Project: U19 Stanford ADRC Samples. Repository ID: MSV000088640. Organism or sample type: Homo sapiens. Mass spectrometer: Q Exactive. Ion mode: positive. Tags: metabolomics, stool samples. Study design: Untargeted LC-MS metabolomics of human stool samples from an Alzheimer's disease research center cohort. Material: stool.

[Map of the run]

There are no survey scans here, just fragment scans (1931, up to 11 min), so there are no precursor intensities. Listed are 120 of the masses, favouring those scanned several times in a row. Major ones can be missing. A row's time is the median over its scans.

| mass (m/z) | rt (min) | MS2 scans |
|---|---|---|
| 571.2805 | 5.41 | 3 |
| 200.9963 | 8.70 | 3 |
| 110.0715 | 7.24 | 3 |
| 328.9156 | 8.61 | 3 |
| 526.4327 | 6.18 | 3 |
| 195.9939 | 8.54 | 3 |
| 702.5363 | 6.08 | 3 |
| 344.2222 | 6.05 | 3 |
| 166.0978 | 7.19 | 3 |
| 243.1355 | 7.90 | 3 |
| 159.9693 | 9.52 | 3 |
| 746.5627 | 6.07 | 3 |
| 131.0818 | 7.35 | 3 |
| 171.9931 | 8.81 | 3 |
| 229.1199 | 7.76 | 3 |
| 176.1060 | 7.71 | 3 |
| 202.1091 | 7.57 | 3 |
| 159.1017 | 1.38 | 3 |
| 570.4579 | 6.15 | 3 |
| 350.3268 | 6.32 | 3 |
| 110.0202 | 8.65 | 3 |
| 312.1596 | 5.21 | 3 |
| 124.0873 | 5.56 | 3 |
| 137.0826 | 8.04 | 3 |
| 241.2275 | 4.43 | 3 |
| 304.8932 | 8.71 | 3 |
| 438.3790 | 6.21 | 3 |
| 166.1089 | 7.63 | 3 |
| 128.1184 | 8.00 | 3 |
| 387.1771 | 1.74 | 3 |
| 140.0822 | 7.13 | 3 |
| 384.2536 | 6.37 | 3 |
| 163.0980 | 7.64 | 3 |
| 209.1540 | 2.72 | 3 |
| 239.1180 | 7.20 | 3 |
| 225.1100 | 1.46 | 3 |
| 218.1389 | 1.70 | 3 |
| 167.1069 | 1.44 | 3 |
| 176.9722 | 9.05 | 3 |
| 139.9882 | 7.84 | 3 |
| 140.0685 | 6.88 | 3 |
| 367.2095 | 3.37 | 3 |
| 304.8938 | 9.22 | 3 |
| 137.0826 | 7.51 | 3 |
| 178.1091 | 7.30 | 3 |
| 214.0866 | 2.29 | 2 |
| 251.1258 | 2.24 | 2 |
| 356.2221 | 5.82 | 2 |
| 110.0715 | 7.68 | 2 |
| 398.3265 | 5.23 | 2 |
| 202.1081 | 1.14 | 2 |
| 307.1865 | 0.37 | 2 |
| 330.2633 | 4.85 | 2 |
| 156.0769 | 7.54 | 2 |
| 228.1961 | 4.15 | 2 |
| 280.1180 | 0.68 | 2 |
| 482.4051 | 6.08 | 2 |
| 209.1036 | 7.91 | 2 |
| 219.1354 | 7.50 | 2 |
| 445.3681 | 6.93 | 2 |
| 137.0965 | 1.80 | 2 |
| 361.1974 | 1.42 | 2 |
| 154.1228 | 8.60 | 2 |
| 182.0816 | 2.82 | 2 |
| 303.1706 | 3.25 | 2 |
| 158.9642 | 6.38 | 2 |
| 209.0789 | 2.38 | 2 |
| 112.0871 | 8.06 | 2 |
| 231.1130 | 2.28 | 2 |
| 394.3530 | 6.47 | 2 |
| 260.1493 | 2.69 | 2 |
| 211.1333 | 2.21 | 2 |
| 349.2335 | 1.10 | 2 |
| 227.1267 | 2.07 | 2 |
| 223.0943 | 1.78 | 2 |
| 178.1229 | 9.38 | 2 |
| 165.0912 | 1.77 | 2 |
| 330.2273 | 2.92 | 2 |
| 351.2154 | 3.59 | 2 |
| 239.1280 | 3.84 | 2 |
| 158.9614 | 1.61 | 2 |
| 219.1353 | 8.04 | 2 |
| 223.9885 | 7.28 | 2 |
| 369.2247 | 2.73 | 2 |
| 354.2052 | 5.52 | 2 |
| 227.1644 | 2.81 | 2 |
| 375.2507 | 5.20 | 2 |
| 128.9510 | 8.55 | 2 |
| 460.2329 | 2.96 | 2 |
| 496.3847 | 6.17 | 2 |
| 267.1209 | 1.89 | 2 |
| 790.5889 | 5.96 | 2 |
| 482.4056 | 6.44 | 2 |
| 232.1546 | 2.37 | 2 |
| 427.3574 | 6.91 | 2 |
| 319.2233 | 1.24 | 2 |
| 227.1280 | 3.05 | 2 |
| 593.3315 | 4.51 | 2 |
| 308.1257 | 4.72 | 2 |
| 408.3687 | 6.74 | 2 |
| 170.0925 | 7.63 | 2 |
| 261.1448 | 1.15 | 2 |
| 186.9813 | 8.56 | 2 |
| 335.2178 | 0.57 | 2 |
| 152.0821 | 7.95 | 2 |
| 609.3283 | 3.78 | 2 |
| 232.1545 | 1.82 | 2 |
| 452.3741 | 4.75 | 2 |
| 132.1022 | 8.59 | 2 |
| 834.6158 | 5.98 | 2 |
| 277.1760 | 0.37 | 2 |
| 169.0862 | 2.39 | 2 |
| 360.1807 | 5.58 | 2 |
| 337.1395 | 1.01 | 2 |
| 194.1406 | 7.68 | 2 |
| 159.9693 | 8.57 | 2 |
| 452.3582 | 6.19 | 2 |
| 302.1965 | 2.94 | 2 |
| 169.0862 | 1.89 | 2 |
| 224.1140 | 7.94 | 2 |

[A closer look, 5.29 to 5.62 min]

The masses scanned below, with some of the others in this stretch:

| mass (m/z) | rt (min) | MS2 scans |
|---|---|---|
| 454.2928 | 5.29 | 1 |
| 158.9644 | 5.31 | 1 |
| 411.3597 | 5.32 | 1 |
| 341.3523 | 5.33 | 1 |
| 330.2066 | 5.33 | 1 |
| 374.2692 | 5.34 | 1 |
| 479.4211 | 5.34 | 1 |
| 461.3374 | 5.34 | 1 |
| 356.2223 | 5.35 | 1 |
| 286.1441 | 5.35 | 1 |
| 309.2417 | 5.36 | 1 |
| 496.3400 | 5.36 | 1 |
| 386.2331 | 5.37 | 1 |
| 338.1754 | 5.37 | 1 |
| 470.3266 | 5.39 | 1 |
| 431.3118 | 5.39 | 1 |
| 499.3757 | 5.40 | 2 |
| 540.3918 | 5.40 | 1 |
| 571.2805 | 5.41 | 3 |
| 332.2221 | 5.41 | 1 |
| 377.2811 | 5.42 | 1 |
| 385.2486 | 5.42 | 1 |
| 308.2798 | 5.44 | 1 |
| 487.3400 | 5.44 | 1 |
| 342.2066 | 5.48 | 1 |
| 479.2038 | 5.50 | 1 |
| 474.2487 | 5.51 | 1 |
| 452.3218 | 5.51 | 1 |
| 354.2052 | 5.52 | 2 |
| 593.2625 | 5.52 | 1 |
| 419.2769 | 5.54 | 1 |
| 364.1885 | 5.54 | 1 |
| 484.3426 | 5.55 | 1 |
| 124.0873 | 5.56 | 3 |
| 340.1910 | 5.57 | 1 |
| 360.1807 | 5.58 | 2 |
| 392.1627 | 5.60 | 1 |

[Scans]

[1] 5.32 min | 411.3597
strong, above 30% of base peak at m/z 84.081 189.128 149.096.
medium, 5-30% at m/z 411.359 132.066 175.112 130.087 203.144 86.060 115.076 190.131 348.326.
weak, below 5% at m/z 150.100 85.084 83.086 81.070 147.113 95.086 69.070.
C24H47N2O3+; most likely C24H46N2O3 as [M+H]+. No structure assigned. Likely class: Carboxylic acids and derivatives. This scan alone may not settle the call.
Peaks: 411.359 C24H47N2O3+ (precursor); 348.326 C23H42NO+ loss of CH5NO2; 203.144 C14H19O+; 189.128 C13H17O+; 175.112 C12H15O+; 149.096 C10H13O+; 132.066 C5H10NO3+; 130.087 C6H12NO2+; 115.076 C6H11O2+; 86.060 C4H8NO+; 84.081 C5H10N+; 83.086 C6H11+

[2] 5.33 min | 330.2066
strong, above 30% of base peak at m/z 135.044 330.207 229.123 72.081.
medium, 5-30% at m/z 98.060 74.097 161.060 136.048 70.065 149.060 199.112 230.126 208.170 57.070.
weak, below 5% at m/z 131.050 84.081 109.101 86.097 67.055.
Ion formula C20H28NO3+; adduct and structure open. Likely class: Benzodioxoles.
Peaks: 330.207 C20H28NO3+ (precursor); 229.123 C15H17O2+ loss of C5H11NO; 208.170 C13H22NO+ loss of C7H6O2; 199.112 C14H15O+ loss of C6H13NO2; 161.060 C10H9O2+ loss of C10H19NO; 149.060 C9H9O2+ loss of C11H19NO; 135.044 C8H7O2+ loss of C12H21NO; 131.050 C9H7O+ loss of C11H21NO2; 98.060 C5H8NO+; 84.081 C5H10N+; 74.097 C4H12N+; 72.081 C4H10N+; 70.065 C4H8N+; 57.070 C4H9+

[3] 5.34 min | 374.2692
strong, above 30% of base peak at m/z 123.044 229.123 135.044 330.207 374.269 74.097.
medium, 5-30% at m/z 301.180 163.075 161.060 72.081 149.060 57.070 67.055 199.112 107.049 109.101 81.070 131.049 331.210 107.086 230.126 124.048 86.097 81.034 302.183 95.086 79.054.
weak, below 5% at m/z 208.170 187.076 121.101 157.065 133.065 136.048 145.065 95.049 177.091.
C23H36NO3+; most likely C23H35NO3 as [M+H]+. No structure assigned.
Peaks: 374.269 C23H36NO3+ (precursor); 330.207 C20H28NO3+ loss of C3H8; 301.180 C19H25O3+ loss of C4H11N; 229.123 C15H17O2+ loss of C8H19NO; 208.170 C13H22NO+ loss of C10H14O2; 199.112 C14H15O+ loss of C9H21NO2; 187.076 C12H11O2+ loss of C11H25NO; 163.075 C10H11O2+; 161.060 C10H9O2+; 157.065 C11H9O+; 149.060 C9H9O2+; 135.044 C8H7O2+; 131.049 C9H7O+; 123.044 C7H7O2+; 121.101 C9H13+; 109.101 C8H13+; 107.086 C8H11+; 107.049 C7H7O+; 95.086 C7H11+; 86.097 C5H12N+; 81.070 C6H9+; 81.034 C5H5O+; 79.054 C6H7+; 74.097 C4H12N+; 72.081 C4H10N+; 67.055 C5H7+; 57.070 C4H9+

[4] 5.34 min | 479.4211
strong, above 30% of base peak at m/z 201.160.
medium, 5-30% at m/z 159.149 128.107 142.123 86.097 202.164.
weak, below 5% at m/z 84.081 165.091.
Tentative composition C29H55N2O3+.
Peaks: 201.160 C10H21N2O2+; 165.091 C10H13O2+; 159.149 C8H19N2O+; 142.123 C8H16NO+; 128.107 C7H14NO+; 86.097 C5H12N+; 84.081 C5H10N+

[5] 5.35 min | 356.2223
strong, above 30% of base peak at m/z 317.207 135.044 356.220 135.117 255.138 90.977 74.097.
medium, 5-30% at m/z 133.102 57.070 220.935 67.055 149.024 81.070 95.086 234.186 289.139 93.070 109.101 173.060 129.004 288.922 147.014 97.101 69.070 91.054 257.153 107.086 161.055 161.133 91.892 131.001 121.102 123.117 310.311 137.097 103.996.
Low-mass fragments fit 161.133 C12H17+, 135.117 C10H15+, 133.102 C10H13+, 123.117 C9H15+, 121.102 C9H13+, 109.101 C8H13+, 107.086 C8H11+, 97.101 C7H13+, 95.086 C7H11+, 93.070 C7H9+, 91.054 C7H7+, 81.070 C6H9+, 74.097 C4H12N+, 69.070 C5H9+, 67.055 C5H7+, 57.070 C4H9+. No formula scored well. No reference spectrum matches.

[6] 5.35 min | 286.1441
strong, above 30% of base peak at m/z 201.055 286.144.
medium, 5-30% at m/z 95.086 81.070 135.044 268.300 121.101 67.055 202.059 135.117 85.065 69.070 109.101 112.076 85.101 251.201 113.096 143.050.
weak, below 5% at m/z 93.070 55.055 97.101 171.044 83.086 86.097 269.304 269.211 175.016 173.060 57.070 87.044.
Ion formula C17H20NO3+; adduct and structure open. Likely class: Benzodioxoles. May be an in-source fragment.
Peaks: 286.144 C17H20NO3+ (precursor); 201.055 C12H9O3+ loss of C5H11N; 171.044 C11H7O2+ loss of C6H13NO; 143.050 C10H7O+ loss of C7H13NO2; 135.117 C10H15+ loss of C7H5NO3; 135.044 C8H7O2+ loss of C9H13NO; 121.101 C9H13+ loss of C8H7NO3; 113.096 C7H13O+ loss of C10H7NO2; 112.076 C6H10NO+ loss of C11H10O2; 109.101 C8H13+ loss of C9H7NO3; 97.101 C7H13+ loss of C10H7NO3; 95.086 C7H11+ loss of C10H9NO3; 93.070 C7H9+ loss of C10H11NO3; 85.101 C6H13+; 85.065 C5H9O+; 81.070 C6H9+; 69.070 C5H9+; 67.055 C5H7+; 55.055 C4H7+

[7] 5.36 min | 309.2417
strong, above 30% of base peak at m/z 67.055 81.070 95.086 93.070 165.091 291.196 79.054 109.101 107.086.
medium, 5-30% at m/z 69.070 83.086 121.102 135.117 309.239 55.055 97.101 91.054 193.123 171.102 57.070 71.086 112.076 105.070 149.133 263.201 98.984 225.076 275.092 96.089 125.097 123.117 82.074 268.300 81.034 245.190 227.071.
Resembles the [M+H-H2O]+ spectrum of FA 18:2 (m/z 263.2369); the precursor differs by +CH2O2. That gives C19H33O3+. The scaffold is a hypothesis.
Peaks: 193.123 C12H17O2+ loss of C7H16O; 165.091 C10H13O2+ loss of C9H20O; 149.133 C11H17+ loss of C8H16O3; 135.117 C10H15+ loss of C9H18O3; 123.117 C9H15+ loss of C10H18O3; 121.102 C9H13+ loss of C10H20O3; 109.101 C8H13+; 107.086 C8H11+; 105.070 C8H9+; 97.101 C7H13+; 95.086 C7H11+; 93.070 C7H9+; 91.054 C7H7+; 83.086 C6H11+; 81.070 C6H9+; 79.054 C6H7+; 71.086 C5H11+; 69.070 C5H9+; 67.055 C5H7+; 57.070 C4H9+; 55.055 C4H7+

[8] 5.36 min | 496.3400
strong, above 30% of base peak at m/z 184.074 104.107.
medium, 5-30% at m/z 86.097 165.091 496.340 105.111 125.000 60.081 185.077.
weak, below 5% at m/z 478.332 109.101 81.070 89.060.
[M+H]+ of LPC 16:0, C24H50NO7P (rule-based lipid annotation).
Peaks: 496.340 C24H51NO7P+ (precursor); 478.332 C24H49NO6P+ loss of H2O; 184.074 C5H15NO4P+; 165.091 C10H13O2+; 125.000 C2H6O4P+; 109.101 C8H13+; 104.107 C5H14NO+; 86.097 C5H12N+; 60.081 C3H10N+

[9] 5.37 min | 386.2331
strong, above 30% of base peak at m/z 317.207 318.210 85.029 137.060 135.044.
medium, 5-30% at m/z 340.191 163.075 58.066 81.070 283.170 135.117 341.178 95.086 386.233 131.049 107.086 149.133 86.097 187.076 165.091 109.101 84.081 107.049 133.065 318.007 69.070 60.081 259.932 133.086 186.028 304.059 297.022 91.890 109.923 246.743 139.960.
Precursor loses C2H6O to 340.191. Low-mass fragments fit 149.133 C11H17+, 137.060 C8H9O2+, 135.117 C10H15+, 133.086 C6H13O3+, 109.101 C8H13+, 107.086 C8H11+, 107.049 C7H7O+, 95.086 C7H11+, 86.097 C5H12N+, 85.029 C4H5O2+, 84.081 C5H10N+, 81.070 C6H9+, 69.070 C5H9+, 60.081 C3H10N+, 58.066 C3H8N+. Often a marker: 85.029 (the acylcarnitine marker); isomers are possible. No formula scored well. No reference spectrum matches.

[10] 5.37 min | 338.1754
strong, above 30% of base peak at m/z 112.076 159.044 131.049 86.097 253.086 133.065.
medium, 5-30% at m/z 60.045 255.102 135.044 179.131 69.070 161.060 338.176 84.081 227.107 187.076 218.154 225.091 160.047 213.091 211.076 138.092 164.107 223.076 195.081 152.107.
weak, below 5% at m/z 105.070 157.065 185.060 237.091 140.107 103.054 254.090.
Ion formula C21H24NO3+; adduct and structure open. Likely class: Benzodioxoles.
Peaks: 338.176 C21H24NO3+ (precursor); 255.102 C16H15O3+ loss of C5H9N; 253.086 C16H13O3+ loss of C5H11N; 237.091 C16H13O2+ loss of C5H11NO; 227.107 C15H15O2+ loss of C6H9NO; 225.091 C15H13O2+ loss of C6H11NO; 223.076 C15H11O2+ loss of C6H13NO; 218.154 C14H20NO+ loss of C7H4O2; 213.091 C14H13O2+ loss of C7H11NO; 211.076 C14H11O2+ loss of C7H13NO; 195.081 C14H11O+ loss of C7H13NO2; 187.076 C12H11O2+ loss of C9H13NO; 185.060 C12H9O2+ loss of C9H15NO; 179.131 C11H17NO+•; 164.107 C10H14NO+ loss of C11H10O2; 161.060 C10H9O2+ loss of C11H15NO; 159.044 C10H7O2+ loss of C11H17NO; 157.065 C11H9O+ loss of C10H15NO2; 152.107 C9H14NO+ loss of C12H10O2; 138.092 C8H12NO+; 135.044 C8H7O2+; 133.065 C9H9O+; 131.049 C9H7O+; 112.076 C6H10NO+; 105.070 C8H9+; 86.097 C5H12N+; 84.081 C5H10N+; 69.070 C5H9+; 60.045 C2H6NO+

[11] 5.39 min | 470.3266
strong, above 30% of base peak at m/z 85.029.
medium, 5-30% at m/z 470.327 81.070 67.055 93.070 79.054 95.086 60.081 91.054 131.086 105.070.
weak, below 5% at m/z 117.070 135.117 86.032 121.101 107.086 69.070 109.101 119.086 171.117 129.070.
Ion formula C29H44NO4+; adduct and structure open. Likely class: Fatty Acyls.
Peaks: 470.327 C29H44NO4+ (precursor); 131.086 C10H11+; 117.070 C9H9+; 105.070 C8H9+; 95.086 C7H11+; 93.070 C7H9+; 91.054 C7H7+; 85.029 C4H5O2+; 81.070 C6H9+; 79.054 C6H7+; 67.055 C5H7+; 60.081 C3H10N+

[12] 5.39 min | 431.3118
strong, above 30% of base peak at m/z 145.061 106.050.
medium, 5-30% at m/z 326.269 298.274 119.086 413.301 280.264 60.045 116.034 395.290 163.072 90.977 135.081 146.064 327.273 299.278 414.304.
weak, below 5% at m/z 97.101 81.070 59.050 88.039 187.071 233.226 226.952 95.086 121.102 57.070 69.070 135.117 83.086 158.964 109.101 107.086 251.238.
C22H43N2O6+; most likely C22H42N2O6 as [M+H]+. No structure assigned. Likely class: Carboxylic acids and derivatives.
Peaks: 413.301 C22H41N2O5+ loss of H2O; 395.290 C22H39N2O4+ loss of 2 H2O; 326.269 C19H36NO3+ loss of C3H7NO3; 298.274 C18H36NO2+ loss of C4H7NO4; 280.264 C18H34NO+ loss of C4H9NO5; 233.226 C17H29+ loss of C5H14N2O6; 187.071 C7H11N2O4+; 163.072 C5H11N2O4+; 145.061 C5H9N2O3+; 135.081 C9H11O+; 119.086 C9H11+; 116.034 C4H6NO3+; 106.050 C3H8NO3+; 97.101 C7H13+; 88.039 C3H6NO2+; 81.070 C6H9+; 60.045 C2H6NO+; 59.050 C3H7O+

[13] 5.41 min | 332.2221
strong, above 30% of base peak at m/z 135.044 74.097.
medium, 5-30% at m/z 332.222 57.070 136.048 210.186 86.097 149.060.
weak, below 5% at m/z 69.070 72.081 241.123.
Ion formula C20H30NO3+; adduct and structure open. Likely class: Benzodioxoles.
Peaks: 332.222 C20H30NO3+ (precursor); 210.186 C13H24NO+ loss of C7H6O2; 149.060 C9H9O2+ loss of C11H21NO; 135.044 C8H7O2+ loss of C12H23NO; 86.097 C5H12N+; 74.097 C4H12N+; 69.070 C5H9+; 57.070 C4H9+

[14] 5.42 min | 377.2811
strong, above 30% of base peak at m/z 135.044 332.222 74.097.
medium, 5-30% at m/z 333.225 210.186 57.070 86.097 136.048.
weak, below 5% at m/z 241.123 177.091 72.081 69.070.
Tentative composition C22H37N2O3+.
Peaks: 332.222 C20H30NO3+ loss of C2H7N; 210.186 C13H24NO+ loss of C9H13NO2; 177.091 C11H13O2+; 135.044 C8H7O2+; 86.097 C5H12N+; 74.097 C4H12N+; 72.081 C4H10N+; 69.070 C5H9+; 57.070 C4H9+

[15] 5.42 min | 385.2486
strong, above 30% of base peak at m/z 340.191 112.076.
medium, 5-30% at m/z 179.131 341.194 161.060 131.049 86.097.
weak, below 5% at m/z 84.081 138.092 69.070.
C23H33N2O3+; most likely C23H32N2O3 as [M+H]+. No structure assigned. Likely class: Benzodioxoles.
Peaks: 340.191 C21H26NO3+ loss of C2H7N; 179.131 C11H17NO+•; 161.060 C10H9O2+; 131.049 C9H7O+; 112.076 C6H10NO+; 86.097 C5H12N+; 84.081 C5H10N+

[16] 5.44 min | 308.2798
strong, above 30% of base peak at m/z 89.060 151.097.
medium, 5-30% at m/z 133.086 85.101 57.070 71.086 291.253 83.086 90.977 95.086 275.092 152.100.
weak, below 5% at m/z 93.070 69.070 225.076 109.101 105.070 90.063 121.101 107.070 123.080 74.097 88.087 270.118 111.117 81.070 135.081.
C16H38NO4+; most likely C16H34O4 as [M+NH4]+. No structure assigned.
Ranked candidates for C16H34O4 [M+NH4]+: 49% 2-[2-(2-decoxyethoxy)ethoxy]ethanol, CCCCCCCCCCOCCOCCOCCO; 14% 2-[2-[2-(8-methylnonoxy)ethoxy]ethoxy]ethanol, CC(C)CCCCCCCOCCOCCOCCO; 6% 2-[2-[2-(3-methylnonoxy)ethoxy]ethoxy]ethanol, CCCCCCC(C)CCOCCOCCOCCO; 4% 2-[2-[2-(7-methylnonoxy)ethoxy]ethoxy]ethanol, CCC(C)CCCCCCOCCOCCOCCO; 27% other
Peaks: 291.253 C16H35O4+ loss of NH3; 151.097 C6H15O4+ loss of C10H23N; 109.101 C8H13+; 95.086 C7H11+; 93.070 C7H9+; 85.101 C6H13+; 83.086 C6H11+; 71.086 C5H11+; 69.070 C5H9+; 57.070 C4H9+

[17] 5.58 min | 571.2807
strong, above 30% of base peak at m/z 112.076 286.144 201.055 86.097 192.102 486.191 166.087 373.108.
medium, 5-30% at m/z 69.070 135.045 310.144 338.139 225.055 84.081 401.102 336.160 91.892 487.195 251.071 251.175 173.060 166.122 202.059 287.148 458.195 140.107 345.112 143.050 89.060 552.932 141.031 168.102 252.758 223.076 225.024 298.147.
Ion formula C34H39N2O6+; adduct and structure open. Likely class: Benzodioxoles.
Peaks: 486.191 C29H28NO6+ loss of C5H11N; 401.102 C24H17O6+ loss of C10H22N2; 373.108 C23H17O5+ loss of C11H22N2O; 345.112 C22H17O4+; 338.139 C20H20NO4+; 336.160 C21H22NO3+; 310.144 C19H20NO3+; 286.144 C17H20NO3+; 251.175 C14H23N2O2+; 251.071 C16H11O3+; 225.055 C14H9O3+; 223.076 C15H11O2+; 201.055 C12H9O3+; 192.102 C11H14NO2+; 173.060 C11H9O2+; 168.102 C9H14NO2+; 166.122 C10H16NO+; 166.087 C9H12NO2+; 143.050 C10H7O+; 141.031 C5H5N2O3+; 140.107 C8H14NO+; 135.045 C8H7O2+; 112.076 C6H10NO+; 86.097 C5H12N+; 84.081 C5H10N+; 69.070 C5H9+

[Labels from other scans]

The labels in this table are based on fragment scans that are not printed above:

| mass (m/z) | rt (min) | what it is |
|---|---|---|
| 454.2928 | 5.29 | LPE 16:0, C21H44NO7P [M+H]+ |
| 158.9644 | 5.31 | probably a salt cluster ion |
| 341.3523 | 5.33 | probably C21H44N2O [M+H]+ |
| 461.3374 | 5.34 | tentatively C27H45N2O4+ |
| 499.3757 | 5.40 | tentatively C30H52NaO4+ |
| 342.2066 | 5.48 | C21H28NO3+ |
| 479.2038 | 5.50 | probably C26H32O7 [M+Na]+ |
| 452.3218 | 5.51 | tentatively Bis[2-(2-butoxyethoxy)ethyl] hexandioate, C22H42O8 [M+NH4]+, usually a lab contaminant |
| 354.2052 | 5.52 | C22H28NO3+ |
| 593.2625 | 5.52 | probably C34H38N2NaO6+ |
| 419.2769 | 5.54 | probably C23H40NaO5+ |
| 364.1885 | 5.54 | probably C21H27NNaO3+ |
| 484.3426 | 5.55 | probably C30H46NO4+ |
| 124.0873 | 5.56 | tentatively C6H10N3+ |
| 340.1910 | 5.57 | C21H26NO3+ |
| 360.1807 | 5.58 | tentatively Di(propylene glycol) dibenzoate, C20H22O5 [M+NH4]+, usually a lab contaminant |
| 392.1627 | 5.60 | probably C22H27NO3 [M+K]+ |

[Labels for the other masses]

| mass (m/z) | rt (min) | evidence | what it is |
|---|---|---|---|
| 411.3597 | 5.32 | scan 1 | probably C24H46N2O3 [M+H]+ |
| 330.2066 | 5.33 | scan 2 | C20H28NO3+ |
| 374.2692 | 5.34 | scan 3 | probably C23H35NO3 [M+H]+ |
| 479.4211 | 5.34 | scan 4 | tentatively C29H55N2O3+ |
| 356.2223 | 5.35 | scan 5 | unassigned |
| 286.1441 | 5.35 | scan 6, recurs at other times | C17H20NO3+ (perhaps background, or a peak's tail) |
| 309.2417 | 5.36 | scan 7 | C19H33O3+ |
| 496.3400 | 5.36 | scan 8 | LPC 16:0, C24H50NO7P [M+H]+ |
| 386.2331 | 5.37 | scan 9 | unassigned |
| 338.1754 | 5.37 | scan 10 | C21H24NO3+ |
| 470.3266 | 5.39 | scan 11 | C29H44NO4+ |
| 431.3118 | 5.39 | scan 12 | probably C22H42N2O6 [M+H]+ |
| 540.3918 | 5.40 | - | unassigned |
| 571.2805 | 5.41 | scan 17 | C34H39N2O6+ |
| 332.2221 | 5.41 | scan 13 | C20H30NO3+ |
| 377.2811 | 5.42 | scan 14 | tentatively C22H37N2O3+ |
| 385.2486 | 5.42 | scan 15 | probably C23H32N2O3 [M+H]+ |
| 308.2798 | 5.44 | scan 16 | probably C16H34O4 [M+NH4]+ |
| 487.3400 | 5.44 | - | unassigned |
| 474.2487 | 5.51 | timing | probably [M+NH4]+ of the molecule that gives 479.2038 (C26H32O7) |

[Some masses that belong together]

- At 5.50 min, 2 masses probably come from one molecule, C26H32O7: 479.2038 [M+Na]+ and 474.2487 [M+NH4]+.